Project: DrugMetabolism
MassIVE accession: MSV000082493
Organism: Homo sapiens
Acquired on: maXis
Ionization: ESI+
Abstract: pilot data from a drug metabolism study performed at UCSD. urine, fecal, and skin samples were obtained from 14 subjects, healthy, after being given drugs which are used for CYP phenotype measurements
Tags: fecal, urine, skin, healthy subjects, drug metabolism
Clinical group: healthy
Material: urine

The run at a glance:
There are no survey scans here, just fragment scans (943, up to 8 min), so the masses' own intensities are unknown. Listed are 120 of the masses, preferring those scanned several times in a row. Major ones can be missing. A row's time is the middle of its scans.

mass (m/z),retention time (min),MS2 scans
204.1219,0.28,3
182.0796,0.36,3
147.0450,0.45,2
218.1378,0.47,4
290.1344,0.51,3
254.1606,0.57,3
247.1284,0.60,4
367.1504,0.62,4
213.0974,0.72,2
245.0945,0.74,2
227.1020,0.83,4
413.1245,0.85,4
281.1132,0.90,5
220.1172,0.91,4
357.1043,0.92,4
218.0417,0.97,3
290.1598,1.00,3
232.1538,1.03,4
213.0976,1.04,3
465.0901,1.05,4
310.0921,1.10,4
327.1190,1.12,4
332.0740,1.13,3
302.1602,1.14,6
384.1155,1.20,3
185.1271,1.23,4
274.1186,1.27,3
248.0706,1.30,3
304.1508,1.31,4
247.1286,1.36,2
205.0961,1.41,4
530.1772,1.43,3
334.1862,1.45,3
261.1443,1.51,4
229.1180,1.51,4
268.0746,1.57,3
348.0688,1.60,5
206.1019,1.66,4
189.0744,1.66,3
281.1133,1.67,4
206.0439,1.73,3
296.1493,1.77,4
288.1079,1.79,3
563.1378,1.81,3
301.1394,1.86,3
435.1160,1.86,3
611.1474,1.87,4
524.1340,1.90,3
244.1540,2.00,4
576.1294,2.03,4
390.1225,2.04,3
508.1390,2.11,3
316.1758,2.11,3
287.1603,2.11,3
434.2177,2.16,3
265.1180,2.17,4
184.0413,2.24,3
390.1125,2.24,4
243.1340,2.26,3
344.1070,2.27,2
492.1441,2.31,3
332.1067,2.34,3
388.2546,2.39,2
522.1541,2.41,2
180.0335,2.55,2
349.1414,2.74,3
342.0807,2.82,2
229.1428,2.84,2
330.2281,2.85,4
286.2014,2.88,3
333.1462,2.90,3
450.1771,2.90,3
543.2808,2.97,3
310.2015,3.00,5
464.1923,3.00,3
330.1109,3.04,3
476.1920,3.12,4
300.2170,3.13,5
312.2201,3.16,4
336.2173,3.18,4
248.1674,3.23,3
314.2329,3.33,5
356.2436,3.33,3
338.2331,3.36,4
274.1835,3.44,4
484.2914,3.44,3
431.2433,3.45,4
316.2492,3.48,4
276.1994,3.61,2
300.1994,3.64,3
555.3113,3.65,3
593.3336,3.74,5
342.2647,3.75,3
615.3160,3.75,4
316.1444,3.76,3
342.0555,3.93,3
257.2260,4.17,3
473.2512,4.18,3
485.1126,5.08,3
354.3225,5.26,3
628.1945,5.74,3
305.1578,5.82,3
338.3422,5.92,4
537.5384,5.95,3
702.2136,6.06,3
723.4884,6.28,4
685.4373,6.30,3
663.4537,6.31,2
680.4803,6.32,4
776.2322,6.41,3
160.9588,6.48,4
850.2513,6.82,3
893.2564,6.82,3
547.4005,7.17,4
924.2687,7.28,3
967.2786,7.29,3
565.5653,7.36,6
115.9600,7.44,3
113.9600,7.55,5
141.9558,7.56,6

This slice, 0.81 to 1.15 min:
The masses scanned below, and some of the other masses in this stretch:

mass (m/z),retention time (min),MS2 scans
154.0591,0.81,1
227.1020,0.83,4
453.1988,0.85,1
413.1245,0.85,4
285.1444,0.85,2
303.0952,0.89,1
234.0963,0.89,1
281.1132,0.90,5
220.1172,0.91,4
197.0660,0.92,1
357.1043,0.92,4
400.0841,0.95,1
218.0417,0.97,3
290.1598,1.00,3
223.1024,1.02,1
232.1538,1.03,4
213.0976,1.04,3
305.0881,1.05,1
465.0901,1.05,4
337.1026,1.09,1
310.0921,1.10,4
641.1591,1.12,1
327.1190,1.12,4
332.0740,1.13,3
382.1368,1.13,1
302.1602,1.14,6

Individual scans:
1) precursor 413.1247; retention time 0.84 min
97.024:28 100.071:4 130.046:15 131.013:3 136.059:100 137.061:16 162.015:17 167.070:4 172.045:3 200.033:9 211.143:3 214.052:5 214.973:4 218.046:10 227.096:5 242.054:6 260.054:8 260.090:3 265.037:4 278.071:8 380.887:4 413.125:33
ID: Ion C15H21N6O6S+, likely [M+H]+ of C15H20N6O6S; structure open. Estimated probability 0.92. Likely class: 5'-deoxyribonucleosides.
Ranked candidates for C15H20N6O6S [M+H]+:
  CC(=O)NC(CSCC1OC(n2cnc3c(N)ncnc32)C(O)C1O)C(=O)O (in silico): 0.22
  not listed: 0.78
Annotated peaks:
  413.125 C15H21N6O6S+ precursor
  227.096 C9H15N4OS+
  214.052 C9H12NO3S+

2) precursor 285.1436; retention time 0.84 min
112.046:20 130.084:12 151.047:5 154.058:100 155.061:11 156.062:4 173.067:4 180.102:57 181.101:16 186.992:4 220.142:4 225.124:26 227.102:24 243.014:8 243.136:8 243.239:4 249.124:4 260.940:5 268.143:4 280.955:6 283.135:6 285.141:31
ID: Formula candidates: C13H21N2O5+, score 0.74. If right, neutral C13H20N2O5, [M+H]+. Under C13H21N2O5+: assigned product ions: 227.102 C10H15N2O4+, 225.124 C11H17N2O3+, 180.102 C10H14NO2+.

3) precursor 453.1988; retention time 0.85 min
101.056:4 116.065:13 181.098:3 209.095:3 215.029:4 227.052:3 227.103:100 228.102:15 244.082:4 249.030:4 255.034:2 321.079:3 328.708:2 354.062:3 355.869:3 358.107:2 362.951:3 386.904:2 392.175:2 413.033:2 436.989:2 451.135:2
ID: Ion formula C20H29N4O8+; adduct and structure open. Estimated probability 0.93.
Annotated peaks:
  228.102 C14H14NO2+
  227.103 C10H15N2O4+

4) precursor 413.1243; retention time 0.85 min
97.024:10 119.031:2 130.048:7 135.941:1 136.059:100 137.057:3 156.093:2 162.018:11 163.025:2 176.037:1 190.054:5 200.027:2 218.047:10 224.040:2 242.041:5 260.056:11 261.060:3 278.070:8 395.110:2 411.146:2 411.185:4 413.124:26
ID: Ion C15H21N6O6S+, likely [M+H]+ of C15H20N6O6S; structure open. Estimated probability 0.93. Likely class: 5'-deoxyribonucleosides.
Ranked candidates for C15H20N6O6S [M+H]+:
  CC(=O)NC(CSCC1OC(n2cnc3c(N)ncnc32)C(O)C1O)C(=O)O (in silico): 0.21
  not listed: 0.79
Annotated peaks:
  413.124 C15H21N6O6S+ precursor
  242.041 C8H8N3O6+
  218.047 C8H12NO4S+

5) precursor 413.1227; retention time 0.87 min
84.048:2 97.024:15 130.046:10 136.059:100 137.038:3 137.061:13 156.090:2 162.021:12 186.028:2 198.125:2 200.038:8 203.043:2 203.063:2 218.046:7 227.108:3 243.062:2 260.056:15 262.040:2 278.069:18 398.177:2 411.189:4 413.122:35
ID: Ion C15H21N6O6S+, likely [M+H]+ of C15H20N6O6S; structure open. Estimated probability 0.90. Likely class: 5'-deoxyribonucleosides.
Ranked candidates for C15H20N6O6S [M+H]+:
  CC(=O)NC(CSCC1OC(n2cnc3c(N)ncnc32)C(O)C1O)C(=O)O (in silico): 0.21
  not listed: 0.79
Annotated peaks:
  413.122 C15H21N6O6S+ precursor
  162.021 C5H8NO3S+

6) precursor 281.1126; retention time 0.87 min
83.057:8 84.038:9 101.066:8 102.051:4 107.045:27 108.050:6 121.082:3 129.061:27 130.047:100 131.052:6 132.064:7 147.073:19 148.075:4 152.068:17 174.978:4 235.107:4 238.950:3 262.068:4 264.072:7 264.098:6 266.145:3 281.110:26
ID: Ion formula C13H17N2O5+; adduct and structure open. This scan alone may not settle the call. Much of the strong signal is not assigned to this ion.

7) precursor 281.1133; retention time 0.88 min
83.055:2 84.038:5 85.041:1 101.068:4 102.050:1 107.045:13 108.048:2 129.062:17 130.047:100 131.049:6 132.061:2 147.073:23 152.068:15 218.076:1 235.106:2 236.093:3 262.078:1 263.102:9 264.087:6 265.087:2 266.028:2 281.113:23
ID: Ion formula C13H17N2O5+; adduct and structure open. This scan alone may not settle the call. Much of the strong signal is not assigned to this ion.

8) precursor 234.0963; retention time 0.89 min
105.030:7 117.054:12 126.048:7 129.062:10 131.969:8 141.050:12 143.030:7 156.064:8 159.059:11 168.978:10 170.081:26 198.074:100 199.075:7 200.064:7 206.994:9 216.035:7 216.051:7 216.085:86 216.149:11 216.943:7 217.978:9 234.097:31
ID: Ion formula C9H16NO6+; adduct and structure open. This scan alone may not settle the call.

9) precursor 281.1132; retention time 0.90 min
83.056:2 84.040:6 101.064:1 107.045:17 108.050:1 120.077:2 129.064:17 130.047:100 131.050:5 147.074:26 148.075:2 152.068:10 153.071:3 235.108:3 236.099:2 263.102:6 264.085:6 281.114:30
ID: Ion formula C13H17N2O5+; adduct and structure open. This scan alone may not settle the call. Much of the strong signal is not assigned to this ion.

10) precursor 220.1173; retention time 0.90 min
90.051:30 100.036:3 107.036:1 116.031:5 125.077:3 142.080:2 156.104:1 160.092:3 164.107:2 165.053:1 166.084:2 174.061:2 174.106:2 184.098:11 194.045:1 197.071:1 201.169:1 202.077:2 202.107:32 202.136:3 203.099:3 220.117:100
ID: Ion formula C9H18NO5+; adduct and structure open. This scan alone may not settle the call.

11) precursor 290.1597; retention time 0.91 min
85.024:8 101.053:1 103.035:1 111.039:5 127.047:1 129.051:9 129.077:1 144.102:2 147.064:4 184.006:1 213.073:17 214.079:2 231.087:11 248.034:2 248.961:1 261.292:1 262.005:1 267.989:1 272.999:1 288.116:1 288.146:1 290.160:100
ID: Ion formula C13H24NO6+; adduct and structure open. This scan alone may not settle the call.

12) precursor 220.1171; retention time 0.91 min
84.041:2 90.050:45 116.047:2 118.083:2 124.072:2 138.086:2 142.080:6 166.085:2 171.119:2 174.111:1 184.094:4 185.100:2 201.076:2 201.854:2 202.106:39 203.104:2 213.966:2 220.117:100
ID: Ion formula C9H18NO5+; adduct and structure open. This scan alone may not settle the call.

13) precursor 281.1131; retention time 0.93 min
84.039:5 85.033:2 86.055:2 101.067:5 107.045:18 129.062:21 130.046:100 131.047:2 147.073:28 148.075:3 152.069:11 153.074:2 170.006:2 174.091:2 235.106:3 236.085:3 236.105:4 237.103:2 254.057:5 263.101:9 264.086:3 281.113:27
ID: Ion formula C13H17N2O5+; adduct and structure open. This scan alone may not settle the call. Much of the strong signal is not assigned to this ion.

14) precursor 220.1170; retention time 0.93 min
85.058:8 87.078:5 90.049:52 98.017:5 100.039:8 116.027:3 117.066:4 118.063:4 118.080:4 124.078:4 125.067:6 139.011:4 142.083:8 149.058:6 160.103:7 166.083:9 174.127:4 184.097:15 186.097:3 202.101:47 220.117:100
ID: Ion formula C9H18NO5+; adduct and structure open. This scan alone may not settle the call.

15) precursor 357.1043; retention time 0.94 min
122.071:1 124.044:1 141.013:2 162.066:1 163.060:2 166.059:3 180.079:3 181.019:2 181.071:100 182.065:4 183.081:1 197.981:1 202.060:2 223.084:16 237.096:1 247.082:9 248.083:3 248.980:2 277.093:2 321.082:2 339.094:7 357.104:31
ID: Precursor loses C6H8O6 to 181.071. Formula candidates: C16H16F3N2O4+, score 0.22.

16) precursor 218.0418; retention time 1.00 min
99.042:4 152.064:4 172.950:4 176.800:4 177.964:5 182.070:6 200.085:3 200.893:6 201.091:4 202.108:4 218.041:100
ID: Ion formula C9H9NNaO4+; adduct and structure open. This ion alone may not settle the call.

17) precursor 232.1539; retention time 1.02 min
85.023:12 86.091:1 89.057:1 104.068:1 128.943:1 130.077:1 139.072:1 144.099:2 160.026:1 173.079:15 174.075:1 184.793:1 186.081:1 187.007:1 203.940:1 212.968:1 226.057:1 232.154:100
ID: Ion formula C11H22NO4+; adduct and structure open. This scan alone may not settle the call.

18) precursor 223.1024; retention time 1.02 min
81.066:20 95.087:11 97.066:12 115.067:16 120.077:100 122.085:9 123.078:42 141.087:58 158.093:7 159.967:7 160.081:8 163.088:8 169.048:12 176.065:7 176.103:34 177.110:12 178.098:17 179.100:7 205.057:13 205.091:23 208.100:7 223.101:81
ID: Precursor loses H2O to 205.091.

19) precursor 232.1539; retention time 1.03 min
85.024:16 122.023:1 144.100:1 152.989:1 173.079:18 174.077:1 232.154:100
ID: Ion formula C11H22NO4+; adduct and structure open. This scan alone may not settle the call.

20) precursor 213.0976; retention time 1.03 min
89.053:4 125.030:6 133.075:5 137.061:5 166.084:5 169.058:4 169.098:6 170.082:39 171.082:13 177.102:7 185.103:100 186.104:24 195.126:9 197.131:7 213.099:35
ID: Tentatively CN(C=O)c1c(N)n(C)c(=O)n(C)c1=O (C8H12N4O3, [M+H]+). Estimated probability 0.58. Likely class: Diazines. This scan alone may not settle the call.
Ranked candidates for C8H12N4O3 [M+H]+:
  CN(C=O)c1c(N)n(C)c(=O)n(C)c1=O: 0.58
  not listed: 0.42
Annotated peaks:
  213.099 C8H13N4O3+ precursor
  185.103 C7H13N4O2+

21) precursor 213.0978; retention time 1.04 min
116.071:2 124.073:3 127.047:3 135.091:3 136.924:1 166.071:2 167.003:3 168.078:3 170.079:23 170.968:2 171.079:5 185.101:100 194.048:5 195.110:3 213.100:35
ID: Ion formula C8H13N4O3+; adduct and structure open. This scan alone may not settle the call.

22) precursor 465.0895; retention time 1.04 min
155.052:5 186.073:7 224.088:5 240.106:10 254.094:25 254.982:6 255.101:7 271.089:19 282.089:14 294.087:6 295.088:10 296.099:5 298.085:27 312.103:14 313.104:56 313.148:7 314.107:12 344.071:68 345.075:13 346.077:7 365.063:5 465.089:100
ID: Formula candidates: C19H21N4O6S2+, score 0.18.

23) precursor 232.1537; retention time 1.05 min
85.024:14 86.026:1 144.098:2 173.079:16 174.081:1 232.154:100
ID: Ion formula C11H22NO4+; adduct and structure open. This scan alone may not settle the call.

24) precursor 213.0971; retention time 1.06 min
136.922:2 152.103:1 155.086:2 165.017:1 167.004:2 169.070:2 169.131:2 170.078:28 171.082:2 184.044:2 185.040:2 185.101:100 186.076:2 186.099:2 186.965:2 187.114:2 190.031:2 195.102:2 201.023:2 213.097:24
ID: Ion formula C8H13N4O3+; adduct and structure open. This scan alone may not settle the call.

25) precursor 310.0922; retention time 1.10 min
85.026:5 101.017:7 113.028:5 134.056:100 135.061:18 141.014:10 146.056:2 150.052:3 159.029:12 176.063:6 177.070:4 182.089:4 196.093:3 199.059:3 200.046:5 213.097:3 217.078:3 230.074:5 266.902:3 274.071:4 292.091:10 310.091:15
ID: Ion formula C14H16NO7+; adduct and structure open. Estimated probability 0.99.

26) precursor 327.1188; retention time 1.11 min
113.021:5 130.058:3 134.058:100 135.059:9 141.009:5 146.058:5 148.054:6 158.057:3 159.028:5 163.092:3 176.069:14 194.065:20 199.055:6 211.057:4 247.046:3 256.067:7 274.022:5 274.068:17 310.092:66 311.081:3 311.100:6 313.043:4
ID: Tentative composition C14H19N2O7+. This ion alone may not settle the call.

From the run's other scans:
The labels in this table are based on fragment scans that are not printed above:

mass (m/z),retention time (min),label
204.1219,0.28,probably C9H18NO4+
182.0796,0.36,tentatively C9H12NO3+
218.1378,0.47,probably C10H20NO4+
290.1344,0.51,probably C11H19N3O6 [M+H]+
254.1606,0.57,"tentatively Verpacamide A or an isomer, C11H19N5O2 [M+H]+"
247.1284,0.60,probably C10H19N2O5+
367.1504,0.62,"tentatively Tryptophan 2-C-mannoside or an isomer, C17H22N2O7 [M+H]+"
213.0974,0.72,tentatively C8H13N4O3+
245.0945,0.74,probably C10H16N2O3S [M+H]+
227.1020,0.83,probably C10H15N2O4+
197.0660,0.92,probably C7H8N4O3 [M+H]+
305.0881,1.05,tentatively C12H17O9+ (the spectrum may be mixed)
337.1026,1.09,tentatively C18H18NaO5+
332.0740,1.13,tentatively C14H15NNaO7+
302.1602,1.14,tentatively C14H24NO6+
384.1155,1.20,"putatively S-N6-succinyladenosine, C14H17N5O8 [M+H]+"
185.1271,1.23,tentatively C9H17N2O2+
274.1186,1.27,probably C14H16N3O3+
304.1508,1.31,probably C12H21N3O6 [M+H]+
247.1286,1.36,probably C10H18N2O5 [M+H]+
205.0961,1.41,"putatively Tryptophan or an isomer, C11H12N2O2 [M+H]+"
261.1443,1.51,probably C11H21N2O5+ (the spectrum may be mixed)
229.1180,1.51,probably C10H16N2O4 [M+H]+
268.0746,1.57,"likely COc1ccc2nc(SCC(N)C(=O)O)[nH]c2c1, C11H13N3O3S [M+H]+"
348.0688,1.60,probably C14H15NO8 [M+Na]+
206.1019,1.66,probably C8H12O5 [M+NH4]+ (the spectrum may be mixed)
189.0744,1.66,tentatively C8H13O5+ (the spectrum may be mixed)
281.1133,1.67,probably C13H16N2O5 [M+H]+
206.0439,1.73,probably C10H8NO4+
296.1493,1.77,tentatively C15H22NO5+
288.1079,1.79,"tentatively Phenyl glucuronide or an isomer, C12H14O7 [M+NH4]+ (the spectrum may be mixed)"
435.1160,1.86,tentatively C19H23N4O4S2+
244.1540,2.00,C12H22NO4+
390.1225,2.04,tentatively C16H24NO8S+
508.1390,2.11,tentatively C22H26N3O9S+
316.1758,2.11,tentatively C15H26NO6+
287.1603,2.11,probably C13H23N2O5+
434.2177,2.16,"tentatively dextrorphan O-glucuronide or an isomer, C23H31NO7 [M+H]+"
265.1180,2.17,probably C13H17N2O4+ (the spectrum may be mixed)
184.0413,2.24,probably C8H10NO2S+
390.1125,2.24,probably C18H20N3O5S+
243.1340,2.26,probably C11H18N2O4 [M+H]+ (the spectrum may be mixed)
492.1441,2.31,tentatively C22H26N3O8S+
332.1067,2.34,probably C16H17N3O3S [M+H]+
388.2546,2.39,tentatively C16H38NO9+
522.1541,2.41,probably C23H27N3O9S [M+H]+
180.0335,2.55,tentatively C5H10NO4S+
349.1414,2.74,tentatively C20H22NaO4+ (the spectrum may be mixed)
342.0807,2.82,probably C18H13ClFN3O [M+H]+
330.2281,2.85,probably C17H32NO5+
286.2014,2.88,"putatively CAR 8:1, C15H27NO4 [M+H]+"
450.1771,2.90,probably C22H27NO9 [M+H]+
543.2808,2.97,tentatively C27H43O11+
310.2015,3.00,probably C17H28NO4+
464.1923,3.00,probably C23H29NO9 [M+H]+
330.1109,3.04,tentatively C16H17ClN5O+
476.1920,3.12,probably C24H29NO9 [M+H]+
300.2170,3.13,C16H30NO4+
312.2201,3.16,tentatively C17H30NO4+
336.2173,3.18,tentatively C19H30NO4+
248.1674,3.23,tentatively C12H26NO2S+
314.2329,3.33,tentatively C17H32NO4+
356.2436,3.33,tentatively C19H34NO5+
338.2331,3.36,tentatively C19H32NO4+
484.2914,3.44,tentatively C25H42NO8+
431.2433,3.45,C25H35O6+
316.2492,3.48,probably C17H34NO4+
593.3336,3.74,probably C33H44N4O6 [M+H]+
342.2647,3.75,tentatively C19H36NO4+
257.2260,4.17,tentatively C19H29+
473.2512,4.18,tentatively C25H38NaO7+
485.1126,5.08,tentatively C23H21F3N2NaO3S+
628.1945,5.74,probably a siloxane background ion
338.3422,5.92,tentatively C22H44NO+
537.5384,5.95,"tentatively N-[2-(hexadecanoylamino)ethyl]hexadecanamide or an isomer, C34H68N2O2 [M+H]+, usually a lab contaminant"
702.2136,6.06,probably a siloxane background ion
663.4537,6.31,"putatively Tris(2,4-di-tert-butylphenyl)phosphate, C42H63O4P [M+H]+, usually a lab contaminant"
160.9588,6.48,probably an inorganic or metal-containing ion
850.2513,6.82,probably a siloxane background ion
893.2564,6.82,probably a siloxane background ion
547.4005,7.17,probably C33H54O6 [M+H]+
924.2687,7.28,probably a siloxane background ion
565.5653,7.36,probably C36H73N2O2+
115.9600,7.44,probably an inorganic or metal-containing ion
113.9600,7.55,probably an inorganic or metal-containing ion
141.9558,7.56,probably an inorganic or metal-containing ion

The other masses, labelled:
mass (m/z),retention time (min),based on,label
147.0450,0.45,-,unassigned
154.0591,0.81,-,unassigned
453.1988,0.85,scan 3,C20H29N4O8+
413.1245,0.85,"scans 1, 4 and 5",probably C15H20N6O6S [M+H]+
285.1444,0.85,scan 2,unassigned
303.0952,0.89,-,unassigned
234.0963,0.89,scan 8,probably C9H16NO6+
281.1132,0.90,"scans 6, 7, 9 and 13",probably C13H17N2O5+ (the spectrum may be mixed)
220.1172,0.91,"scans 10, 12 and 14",probably C9H18NO5+
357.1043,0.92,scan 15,unassigned
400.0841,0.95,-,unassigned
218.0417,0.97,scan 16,probably C9H9NNaO4+
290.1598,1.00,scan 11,probably C13H24NO6+
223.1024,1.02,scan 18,unassigned
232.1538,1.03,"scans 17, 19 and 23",probably C11H22NO4+
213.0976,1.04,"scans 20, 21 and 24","tentatively CN(C=O)c1c(N)n(C)c(=O)n(C)c1=O, C8H12N4O3 [M+H]+"
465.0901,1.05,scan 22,unassigned
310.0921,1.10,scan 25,C14H16NO7+
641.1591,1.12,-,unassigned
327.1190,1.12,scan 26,tentatively C14H19N2O7+
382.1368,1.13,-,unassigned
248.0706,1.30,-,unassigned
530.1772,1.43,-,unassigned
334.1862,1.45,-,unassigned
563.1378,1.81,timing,probably [2M+Na]+ of the molecule that gives 288.1079 (tentatively Phenyl glucuronide or an isomer)
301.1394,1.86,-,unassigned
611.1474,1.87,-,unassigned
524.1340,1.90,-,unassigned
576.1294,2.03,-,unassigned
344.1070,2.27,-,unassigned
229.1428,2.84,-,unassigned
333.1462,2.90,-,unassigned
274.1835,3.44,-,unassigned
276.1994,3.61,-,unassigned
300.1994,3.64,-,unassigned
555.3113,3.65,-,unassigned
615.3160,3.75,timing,probably [M+Na]+ of the molecule that gives 593.3336 (C33H44N4O6)
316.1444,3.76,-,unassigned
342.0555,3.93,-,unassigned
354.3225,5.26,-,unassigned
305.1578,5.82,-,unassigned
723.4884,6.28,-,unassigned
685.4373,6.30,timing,"probably [M+Na]+ of the molecule that gives 663.4537 (putatively Tris(2,4-di-tert-butylphenyl)phosphate), usually a lab contaminant"
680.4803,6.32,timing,"probably [M+NH4]+ of the molecule that gives 663.4537 (putatively Tris(2,4-di-tert-butylphenyl)phosphate), usually a lab contaminant"
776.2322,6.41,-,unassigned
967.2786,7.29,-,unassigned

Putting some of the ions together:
- At 1.79 min, 2 masses probably come from one molecule, tentatively Phenyl glucuronide or an isomer (C12H14O7): 288.1079 [M+NH4]+ and 563.1378 [2M+Na]+.
- At 3.74 min, 2 masses probably come from one molecule, C33H44N4O6: 593.3336 [M+H]+ and 615.3160 [M+Na]+.
- At 6.31 min, 3 masses probably come from one molecule, putatively Tris(2,4-di-tert-butylphenyl)phosphate (C42H63O4P), usually a lab contaminant: 663.4537 [M+H]+, 685.4373 [M+Na]+ and 680.4803 [M+NH4]+.